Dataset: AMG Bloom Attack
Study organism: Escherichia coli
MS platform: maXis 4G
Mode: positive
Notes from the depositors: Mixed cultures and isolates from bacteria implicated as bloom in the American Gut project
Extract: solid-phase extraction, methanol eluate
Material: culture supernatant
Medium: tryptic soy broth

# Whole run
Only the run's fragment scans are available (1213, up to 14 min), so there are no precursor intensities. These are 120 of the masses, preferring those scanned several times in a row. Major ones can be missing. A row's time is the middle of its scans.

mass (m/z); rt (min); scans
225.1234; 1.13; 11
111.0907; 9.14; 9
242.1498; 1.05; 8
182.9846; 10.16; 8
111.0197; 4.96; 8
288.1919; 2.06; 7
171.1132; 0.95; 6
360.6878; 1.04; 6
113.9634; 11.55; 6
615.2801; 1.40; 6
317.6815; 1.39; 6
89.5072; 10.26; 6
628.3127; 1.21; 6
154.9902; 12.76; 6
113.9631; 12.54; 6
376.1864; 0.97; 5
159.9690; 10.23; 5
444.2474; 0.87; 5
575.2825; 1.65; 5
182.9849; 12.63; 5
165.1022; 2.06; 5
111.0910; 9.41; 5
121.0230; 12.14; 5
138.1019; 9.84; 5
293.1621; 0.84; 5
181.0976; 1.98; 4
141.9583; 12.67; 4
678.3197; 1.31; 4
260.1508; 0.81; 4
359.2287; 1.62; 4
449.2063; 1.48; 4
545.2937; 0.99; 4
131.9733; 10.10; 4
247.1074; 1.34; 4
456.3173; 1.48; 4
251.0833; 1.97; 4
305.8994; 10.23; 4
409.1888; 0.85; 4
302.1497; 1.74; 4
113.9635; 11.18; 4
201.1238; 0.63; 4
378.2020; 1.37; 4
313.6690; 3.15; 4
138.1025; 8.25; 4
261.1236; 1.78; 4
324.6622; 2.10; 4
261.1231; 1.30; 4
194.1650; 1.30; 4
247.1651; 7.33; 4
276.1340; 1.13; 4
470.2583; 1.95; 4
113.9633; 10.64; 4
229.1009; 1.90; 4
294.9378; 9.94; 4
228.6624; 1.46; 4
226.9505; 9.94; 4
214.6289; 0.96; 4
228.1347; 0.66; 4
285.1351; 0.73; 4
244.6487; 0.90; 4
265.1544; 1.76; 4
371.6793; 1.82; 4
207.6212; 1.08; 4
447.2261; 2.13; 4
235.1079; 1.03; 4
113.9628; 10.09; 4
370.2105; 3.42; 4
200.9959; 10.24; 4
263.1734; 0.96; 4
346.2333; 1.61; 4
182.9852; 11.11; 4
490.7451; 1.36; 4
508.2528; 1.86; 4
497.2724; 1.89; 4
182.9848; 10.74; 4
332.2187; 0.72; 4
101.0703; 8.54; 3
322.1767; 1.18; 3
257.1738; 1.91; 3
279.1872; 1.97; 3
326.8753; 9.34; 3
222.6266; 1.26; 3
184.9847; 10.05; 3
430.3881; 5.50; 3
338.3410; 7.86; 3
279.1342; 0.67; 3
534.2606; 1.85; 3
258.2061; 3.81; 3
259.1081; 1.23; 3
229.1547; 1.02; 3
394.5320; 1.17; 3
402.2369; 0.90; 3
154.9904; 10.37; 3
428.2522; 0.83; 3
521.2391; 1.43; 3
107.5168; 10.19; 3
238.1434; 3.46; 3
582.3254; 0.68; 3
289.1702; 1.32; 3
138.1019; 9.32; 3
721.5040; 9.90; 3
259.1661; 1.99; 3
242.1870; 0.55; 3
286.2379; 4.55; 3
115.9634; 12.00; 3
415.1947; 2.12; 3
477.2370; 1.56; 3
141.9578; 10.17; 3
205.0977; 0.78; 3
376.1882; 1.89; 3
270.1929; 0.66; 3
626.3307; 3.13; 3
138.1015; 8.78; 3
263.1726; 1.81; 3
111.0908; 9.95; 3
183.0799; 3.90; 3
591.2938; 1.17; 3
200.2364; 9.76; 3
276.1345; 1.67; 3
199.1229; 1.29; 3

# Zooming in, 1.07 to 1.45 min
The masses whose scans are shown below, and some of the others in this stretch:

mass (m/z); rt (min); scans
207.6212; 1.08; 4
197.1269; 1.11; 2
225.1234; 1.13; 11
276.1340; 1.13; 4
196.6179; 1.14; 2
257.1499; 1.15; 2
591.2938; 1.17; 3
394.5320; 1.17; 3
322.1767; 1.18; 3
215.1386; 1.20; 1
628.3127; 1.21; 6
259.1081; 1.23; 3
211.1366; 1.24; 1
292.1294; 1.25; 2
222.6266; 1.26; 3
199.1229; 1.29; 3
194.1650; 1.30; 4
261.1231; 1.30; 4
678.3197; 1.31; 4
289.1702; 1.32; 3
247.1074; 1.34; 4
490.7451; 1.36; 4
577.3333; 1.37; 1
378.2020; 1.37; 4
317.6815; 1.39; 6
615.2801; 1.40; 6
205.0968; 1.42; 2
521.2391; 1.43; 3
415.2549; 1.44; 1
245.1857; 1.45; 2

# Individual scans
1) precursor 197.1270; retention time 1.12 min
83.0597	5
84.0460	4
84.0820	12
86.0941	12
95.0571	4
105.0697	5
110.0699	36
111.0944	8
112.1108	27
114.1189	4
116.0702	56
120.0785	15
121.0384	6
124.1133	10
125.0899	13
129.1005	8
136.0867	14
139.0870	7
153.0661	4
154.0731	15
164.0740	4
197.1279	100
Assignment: [M+H]+ of C10H16N2O2; best candidate, uncertain: Fasoracetam, O=C1CCC(C(=O)N2CCCCC2)N1. This scan alone may not settle the call. Estimated probability 0.54.
Chance of each structure for C10H16N2O2 [M+H]+:
Fasoracetam, O=C1CCC(C(=O)N2CCCCC2)N1 (54%)
not listed (46%)
Peaks:
197.1279 C10H17N2O2+ (precursor)
153.0661 C7H9N2O2+
139.0870 C7H11N2O+
129.1005 C6H13N2O+
124.1133 C8H14N+
116.0702 C5H10NO2+
112.1108 C7H14N+
105.0697 C8H9+
84.0820 C5H10N+
83.0597 C4H7N2+

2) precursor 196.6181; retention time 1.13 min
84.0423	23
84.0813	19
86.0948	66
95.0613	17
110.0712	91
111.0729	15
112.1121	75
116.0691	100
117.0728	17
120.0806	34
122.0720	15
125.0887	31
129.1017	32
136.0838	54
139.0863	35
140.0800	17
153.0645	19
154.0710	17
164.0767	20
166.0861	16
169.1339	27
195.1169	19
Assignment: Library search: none. No formula scored well.

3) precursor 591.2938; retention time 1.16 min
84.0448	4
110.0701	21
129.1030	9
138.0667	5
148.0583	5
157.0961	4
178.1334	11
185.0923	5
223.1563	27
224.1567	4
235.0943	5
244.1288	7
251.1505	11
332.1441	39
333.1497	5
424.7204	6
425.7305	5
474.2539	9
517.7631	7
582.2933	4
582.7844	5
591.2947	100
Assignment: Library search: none. No formula scored well. By mass alone: 84.0448 C4H6NO+.

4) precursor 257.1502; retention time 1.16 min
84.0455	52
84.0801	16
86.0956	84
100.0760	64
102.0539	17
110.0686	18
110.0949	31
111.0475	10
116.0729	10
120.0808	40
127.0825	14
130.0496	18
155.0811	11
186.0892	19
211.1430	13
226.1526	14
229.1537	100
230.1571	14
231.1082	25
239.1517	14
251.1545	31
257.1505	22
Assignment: Ion formula probably C12H21N2O4+. Estimated probability 0.68.
Peaks:
257.1505 C12H21N2O4+ (precursor)
229.1537 C11H21N2O3+
211.1430 C11H19N2O2+
186.0892 C12H12NO+
155.0811 C7H11N2O2+
130.0496 C5H8NO3+
120.0808 C8H10N+
110.0949 C7H12N+
102.0539 C4H8NO2+
100.0760 C5H10NO+
86.0956 C5H12N+
84.0801 C5H10N+
84.0455 C4H6NO+

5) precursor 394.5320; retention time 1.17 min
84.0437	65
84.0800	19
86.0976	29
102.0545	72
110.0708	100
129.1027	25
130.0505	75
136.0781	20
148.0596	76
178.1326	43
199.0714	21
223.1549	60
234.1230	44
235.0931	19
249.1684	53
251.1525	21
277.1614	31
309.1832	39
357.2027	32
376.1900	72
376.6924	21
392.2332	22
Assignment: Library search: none. No formula scored well. By mass alone: 102.0545 C4H8NO2+, 86.0976 C5H12N+, 84.0800 C5H10N+.

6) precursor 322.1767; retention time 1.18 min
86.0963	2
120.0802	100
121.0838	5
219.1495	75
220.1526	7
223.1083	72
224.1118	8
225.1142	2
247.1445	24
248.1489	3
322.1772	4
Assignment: [M+H]+ of C16H23N3O4; probably Val-Phe-Gly, CC(C)C(N)C(=O)NC(Cc1ccccc1)C(=O)NCC(=O)O or a near isomer. Estimated probability 0.79. Likely class: Polypeptides.
Peaks:
322.1772 C16H24N3O4+ (precursor)
247.1445 C14H19N2O2+
223.1083 C11H15N2O3+
219.1495 C13H19N2O+
120.0802 C8H10N+

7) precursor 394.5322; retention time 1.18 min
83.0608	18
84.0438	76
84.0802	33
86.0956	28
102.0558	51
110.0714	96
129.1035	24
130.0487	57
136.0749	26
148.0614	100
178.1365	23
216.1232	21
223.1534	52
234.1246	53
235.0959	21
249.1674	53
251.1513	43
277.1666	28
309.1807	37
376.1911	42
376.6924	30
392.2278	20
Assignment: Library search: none. No formula scored well. By mass alone: 129.1035 C6H13N2O+, 102.0558 C4H8NO2+, 86.0956 C5H12N+, 84.0802 C5H10N+, 83.0608 C4H7N2+.

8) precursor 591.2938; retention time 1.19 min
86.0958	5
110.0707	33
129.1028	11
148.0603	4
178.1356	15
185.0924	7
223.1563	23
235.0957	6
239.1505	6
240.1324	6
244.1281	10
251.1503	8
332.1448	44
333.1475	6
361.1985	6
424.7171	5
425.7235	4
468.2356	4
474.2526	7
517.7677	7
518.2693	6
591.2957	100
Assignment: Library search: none. No formula scored well. By mass alone: 86.0958 C5H12N+.

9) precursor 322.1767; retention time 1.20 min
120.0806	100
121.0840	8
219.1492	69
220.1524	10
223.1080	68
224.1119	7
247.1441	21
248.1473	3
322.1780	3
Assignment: [M+H]+ of C16H23N3O4; probably Val-Phe-Gly, CC(C)C(N)C(=O)NC(Cc1ccccc1)C(=O)NCC(=O)O or a near isomer. Estimated probability 0.79.
Peaks:
322.1780 C16H24N3O4+ (precursor)
247.1441 C14H19N2O2+
223.1080 C11H15N2O3+
219.1492 C13H19N2O+
120.0806 C8H10N+

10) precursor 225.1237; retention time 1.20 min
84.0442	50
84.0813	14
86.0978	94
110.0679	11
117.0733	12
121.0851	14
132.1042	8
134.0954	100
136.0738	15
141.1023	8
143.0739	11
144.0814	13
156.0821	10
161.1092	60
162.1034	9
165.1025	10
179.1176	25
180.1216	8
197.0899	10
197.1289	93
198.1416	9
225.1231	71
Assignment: Ion formula probably C11H17N2O3+. Estimated probability 0.83.
Chance of each structure for C11H18N2O4 [M+H-H2O]+:
Pyroglutamylleucine, CC(C)CC(NC(=O)C1CCC(=O)N1)C(=O)O (10%)
not listed (90%)
Peaks:
225.1231 C11H17N2O3+ (precursor)
197.1289 C10H17N2O2+
197.0899 C9H13N2O3+
179.1176 C10H15N2O+
165.1025 C9H13N2O+
144.0814 C10H10N+
141.1023 C7H13N2O+
136.0738 C8H10NO+
134.0954 C9H12N+
121.0851 C5H13O3+
86.0978 C5H12N+
84.0813 C5H10N+
84.0442 C4H6NO+

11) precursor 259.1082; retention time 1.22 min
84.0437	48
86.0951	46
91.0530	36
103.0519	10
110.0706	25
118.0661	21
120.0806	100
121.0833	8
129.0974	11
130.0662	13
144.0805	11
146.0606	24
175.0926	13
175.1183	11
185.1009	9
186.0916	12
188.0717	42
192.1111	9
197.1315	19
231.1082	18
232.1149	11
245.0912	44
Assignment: Likely formula C14H14N2O3 ([M+H]+, ion C14H15N2O3+). This scan alone may not settle the call. Estimated probability 0.73.
Peaks:
245.0912 C13H13N2O3+
188.0717 C11H10NO2+
186.0916 C12H12NO+
146.0606 C9H8NO+
144.0805 C10H10N+
130.0662 C9H8N+
120.0806 C8H10N+
118.0661 C8H8N+
91.0530 C7H7+
84.0437 C4H6NO+

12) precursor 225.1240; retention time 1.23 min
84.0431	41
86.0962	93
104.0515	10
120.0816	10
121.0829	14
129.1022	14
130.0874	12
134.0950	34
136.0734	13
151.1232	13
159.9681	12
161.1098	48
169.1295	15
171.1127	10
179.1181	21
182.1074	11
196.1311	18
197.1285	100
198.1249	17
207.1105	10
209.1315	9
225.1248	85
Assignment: Ion formula probably C11H17N2O3+. Estimated probability 0.71.
Chance of each structure:
Pyroglutamylleucine, CC(C)CC(NC(=O)C1CCC(=O)N1)C(=O)O as [M+H-H2O]+ (14%)
Cn1cnc(C2(C(=O)O)CCC(O)CC2)c1 as [M+H]+ (7%)
not listed (79%)
Peaks:
225.1248 C11H17N2O3+ (precursor)
207.1105 C11H15N2O2+
197.1285 C10H17N2O2+
179.1181 C10H15N2O+
171.1127 C8H15N2O2+
151.1232 C9H15N2+
134.0950 C9H12N+
130.0874 C6H12NO2+
129.1022 C6H13N2O+
120.0816 C8H10N+
86.0962 C5H12N+
84.0431 C4H6NO+

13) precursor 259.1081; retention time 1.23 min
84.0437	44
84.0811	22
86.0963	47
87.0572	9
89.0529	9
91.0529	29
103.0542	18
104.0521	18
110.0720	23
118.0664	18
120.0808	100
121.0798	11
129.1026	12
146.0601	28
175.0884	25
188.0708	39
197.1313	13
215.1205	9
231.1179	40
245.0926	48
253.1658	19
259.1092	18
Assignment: Likely formula C14H14N2O3 ([M+H]+, ion C14H15N2O3+). This scan alone may not settle the call. Estimated probability 0.73.
Peaks:
259.1092 C14H15N2O3+ (precursor)
245.0926 C13H13N2O3+
188.0708 C11H10NO2+
146.0601 C9H8NO+
120.0808 C8H10N+
118.0664 C8H8N+
103.0542 C8H7+
91.0529 C7H7+
84.0811 C5H10N+
84.0437 C4H6NO+

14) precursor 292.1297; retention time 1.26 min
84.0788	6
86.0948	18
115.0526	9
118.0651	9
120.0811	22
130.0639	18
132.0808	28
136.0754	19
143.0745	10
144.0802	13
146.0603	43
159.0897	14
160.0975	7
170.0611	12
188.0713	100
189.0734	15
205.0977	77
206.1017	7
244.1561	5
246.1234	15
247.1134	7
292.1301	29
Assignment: [M+H]+ of C14H17N3O4; probably NC(CO)C(=O)NC(Cc1c[nH]c2ccccc12)C(=O)O or a near isomer. Estimated probability 0.72.
Peaks:
292.1301 C14H18N3O4+ (precursor)
246.1234 C13H16N3O2+
205.0977 C11H13N2O2+
188.0713 C11H10NO2+
170.0611 C11H8NO+
160.0975 C7H14NO3+
159.0897 C10H11N2+
146.0603 C9H8NO+
144.0802 C10H10N+
136.0754 C8H10NO+
132.0808 C9H10N+
130.0639 C9H8N+
120.0811 C8H10N+
118.0651 C8H8N+
115.0526 C9H7+
86.0948 C5H12N+

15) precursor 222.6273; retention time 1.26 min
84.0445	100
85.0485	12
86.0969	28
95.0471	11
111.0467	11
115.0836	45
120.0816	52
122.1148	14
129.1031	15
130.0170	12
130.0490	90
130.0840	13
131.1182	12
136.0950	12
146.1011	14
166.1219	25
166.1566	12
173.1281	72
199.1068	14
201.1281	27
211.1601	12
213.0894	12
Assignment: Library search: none. No formula scored well.

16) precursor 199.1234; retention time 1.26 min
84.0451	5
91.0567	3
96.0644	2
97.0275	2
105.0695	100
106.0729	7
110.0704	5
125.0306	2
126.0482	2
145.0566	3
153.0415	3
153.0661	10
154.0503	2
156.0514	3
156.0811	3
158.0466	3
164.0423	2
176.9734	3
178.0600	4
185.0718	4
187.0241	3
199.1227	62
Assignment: Likely formula C13H14N2 ([M+H]+, ion C13H15N2+). This scan alone may not settle the call. Estimated probability 0.81.
Peaks:
199.1227 C13H15N2+ (precursor)
105.0695 C8H9+

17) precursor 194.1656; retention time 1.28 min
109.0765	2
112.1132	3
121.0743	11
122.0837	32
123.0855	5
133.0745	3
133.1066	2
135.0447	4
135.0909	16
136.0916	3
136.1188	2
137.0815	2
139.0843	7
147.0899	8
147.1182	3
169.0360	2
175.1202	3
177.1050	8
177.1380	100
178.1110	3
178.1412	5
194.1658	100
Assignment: Likely formula C11H19N3 ([M+H]+, ion C11H20N3+). This scan alone may not settle the call. Estimated probability 0.87.
Peaks:
194.1658 C11H20N3+ (precursor)
177.1380 C11H17N2+
135.0909 C8H11N2+
121.0743 C7H9N2+

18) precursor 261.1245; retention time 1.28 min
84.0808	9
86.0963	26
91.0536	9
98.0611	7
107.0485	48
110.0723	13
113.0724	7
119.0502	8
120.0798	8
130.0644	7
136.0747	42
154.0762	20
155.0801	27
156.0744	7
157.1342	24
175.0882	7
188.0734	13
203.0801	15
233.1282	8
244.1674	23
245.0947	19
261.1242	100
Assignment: [M+H]+ of C14H16N2O3; probably cyclo(tyrosyl-prolyl), O=C1NC(Cc2ccc(O)cc2)C(=O)N2CCCC12 or a near isomer. Estimated probability 0.79.
Peaks:
261.1242 C14H17N2O3+ (precursor)
233.1282 C13H17N2O2+
203.0801 C11H11N2O2+
155.0801 C7H11N2O2+
136.0747 C8H10NO+
130.0644 C9H8N+
120.0798 C8H10N+
119.0502 C8H7O+
107.0485 C7H7O+
98.0611 C5H8NO+
91.0536 C7H7+
86.0963 C5H12N+
84.0808 C5H10N+

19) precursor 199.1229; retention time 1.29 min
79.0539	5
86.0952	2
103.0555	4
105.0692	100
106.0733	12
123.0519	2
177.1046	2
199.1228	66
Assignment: Ion formula C13H15N2+; adduct and structure open. This scan alone may not settle the call. Estimated probability 0.97.
Chance of each structure:
1-[(3-methylphenyl)methyl]pyridin-1-ium-2-amine, Cc1cccc(C[n+]2ccccc2N)c1 as [M]+ (40%)
1-[(3-methylphenyl)methyl]pyridin-4-imine, Cc1cccc(Cn2ccc(=N)cc2)c1 as [M+H]+ (11%)
1-[(2-methylphenyl)methyl]pyridin-4-imine, Cc1ccccc1Cn1ccc(=N)cc1 as [M+H]+ (7%)
not listed (42%)
Peaks:
199.1228 C13H15N2+ (precursor)
105.0692 C8H9+
103.0555 C8H7+
79.0539 C6H7+

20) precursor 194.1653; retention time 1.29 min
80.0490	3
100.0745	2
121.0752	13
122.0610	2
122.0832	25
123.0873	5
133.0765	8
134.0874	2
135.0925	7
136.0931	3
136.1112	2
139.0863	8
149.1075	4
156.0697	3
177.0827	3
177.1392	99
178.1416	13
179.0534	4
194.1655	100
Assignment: Likely formula C11H19N3 ([M+H]+, ion C11H20N3+). Estimated probability 0.87.
Peaks:
194.1655 C11H20N3+ (precursor)
177.1392 C11H17N2+
135.0925 C8H11N2+
121.0752 C7H9N2+

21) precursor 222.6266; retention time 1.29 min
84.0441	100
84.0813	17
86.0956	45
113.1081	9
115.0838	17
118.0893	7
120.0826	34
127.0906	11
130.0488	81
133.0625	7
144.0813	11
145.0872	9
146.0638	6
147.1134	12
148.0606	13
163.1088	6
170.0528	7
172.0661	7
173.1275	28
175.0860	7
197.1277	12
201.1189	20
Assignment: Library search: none. No formula scored well.

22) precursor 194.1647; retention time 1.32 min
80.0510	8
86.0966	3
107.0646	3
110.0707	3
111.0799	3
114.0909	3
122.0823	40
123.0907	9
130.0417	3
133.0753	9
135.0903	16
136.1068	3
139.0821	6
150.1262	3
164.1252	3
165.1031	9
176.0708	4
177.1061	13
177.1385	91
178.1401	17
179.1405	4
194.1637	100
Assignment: Likely formula C11H19N3 ([M+H]+, ion C11H20N3+). Estimated probability 0.89.
Peaks:
194.1637 C11H20N3+ (precursor)
177.1385 C11H17N2+
135.0903 C8H11N2+
123.0907 C7H11N2+

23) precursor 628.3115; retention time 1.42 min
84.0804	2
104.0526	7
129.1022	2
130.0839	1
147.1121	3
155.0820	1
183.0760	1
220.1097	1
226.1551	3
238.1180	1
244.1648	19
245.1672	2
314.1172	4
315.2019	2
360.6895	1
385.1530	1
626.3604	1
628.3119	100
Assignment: Likely formula C27H45N7O8S ([M+H]+, ion C27H46N7O8S+). Estimated probability 0.97.
Chance of each structure for C27H45N7O8S [M+H]+:
CSCCC(NC(=O)C(C)NC(=O)C1CCC(=O)N1)C(=O)NC(C)C(=O)N1CCCC1C(=O)NC(CCCCN)C(=O)O (in silico) (20%)
not listed (80%)
Peaks:
628.3119 C27H46N7O8S+ (precursor)
315.2019 C14H27N4O4+
244.1648 C11H22N3O3+
238.1180 C11H16N3O3+
226.1551 C11H20N3O2+
183.0760 C8H11N2O3+
155.0820 C7H11N2O2+
147.1121 C6H15N2O2+
129.1022 C6H13N2O+
104.0526 C4H10NS+
84.0804 C5H10N+

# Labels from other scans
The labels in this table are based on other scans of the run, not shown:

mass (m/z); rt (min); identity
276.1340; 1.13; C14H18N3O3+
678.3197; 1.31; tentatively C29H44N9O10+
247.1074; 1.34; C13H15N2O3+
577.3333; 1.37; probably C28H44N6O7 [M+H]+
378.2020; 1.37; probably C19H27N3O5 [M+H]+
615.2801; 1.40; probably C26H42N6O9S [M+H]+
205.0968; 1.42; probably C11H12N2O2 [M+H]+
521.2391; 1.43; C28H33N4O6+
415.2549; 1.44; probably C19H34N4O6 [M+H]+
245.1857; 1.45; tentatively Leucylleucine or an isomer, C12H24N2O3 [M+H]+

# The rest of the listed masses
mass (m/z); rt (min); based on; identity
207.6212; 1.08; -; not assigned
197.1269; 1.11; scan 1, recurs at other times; tentatively Fasoracetam, C10H16N2O2 [M+H]+ (perhaps background, or a peak's tail)
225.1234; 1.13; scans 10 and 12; tentatively C11H17N2O3+
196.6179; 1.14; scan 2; not assigned
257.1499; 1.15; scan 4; tentatively C12H21N2O4+
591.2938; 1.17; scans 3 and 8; not assigned
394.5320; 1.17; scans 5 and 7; not assigned
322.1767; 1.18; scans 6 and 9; likely Val-Phe-Gly or an isomer, C16H23N3O4 [M+H]+
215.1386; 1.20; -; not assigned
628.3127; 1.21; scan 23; probably C27H45N7O8S [M+H]+
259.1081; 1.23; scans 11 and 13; probably C14H14N2O3 [M+H]+
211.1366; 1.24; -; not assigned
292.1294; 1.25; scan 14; likely NC(CO)C(=O)NC(Cc1c[nH]c2ccccc12)C(=O)O or an isomer, C14H17N3O4 [M+H]+
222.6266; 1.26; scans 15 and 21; not assigned
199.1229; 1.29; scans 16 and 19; probably C13H14N2 [M+H]+
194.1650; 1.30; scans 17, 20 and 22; probably C11H19N3 [M+H]+
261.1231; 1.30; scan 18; likely cyclo(tyrosyl-prolyl) or an isomer, C14H16N2O3 [M+H]+
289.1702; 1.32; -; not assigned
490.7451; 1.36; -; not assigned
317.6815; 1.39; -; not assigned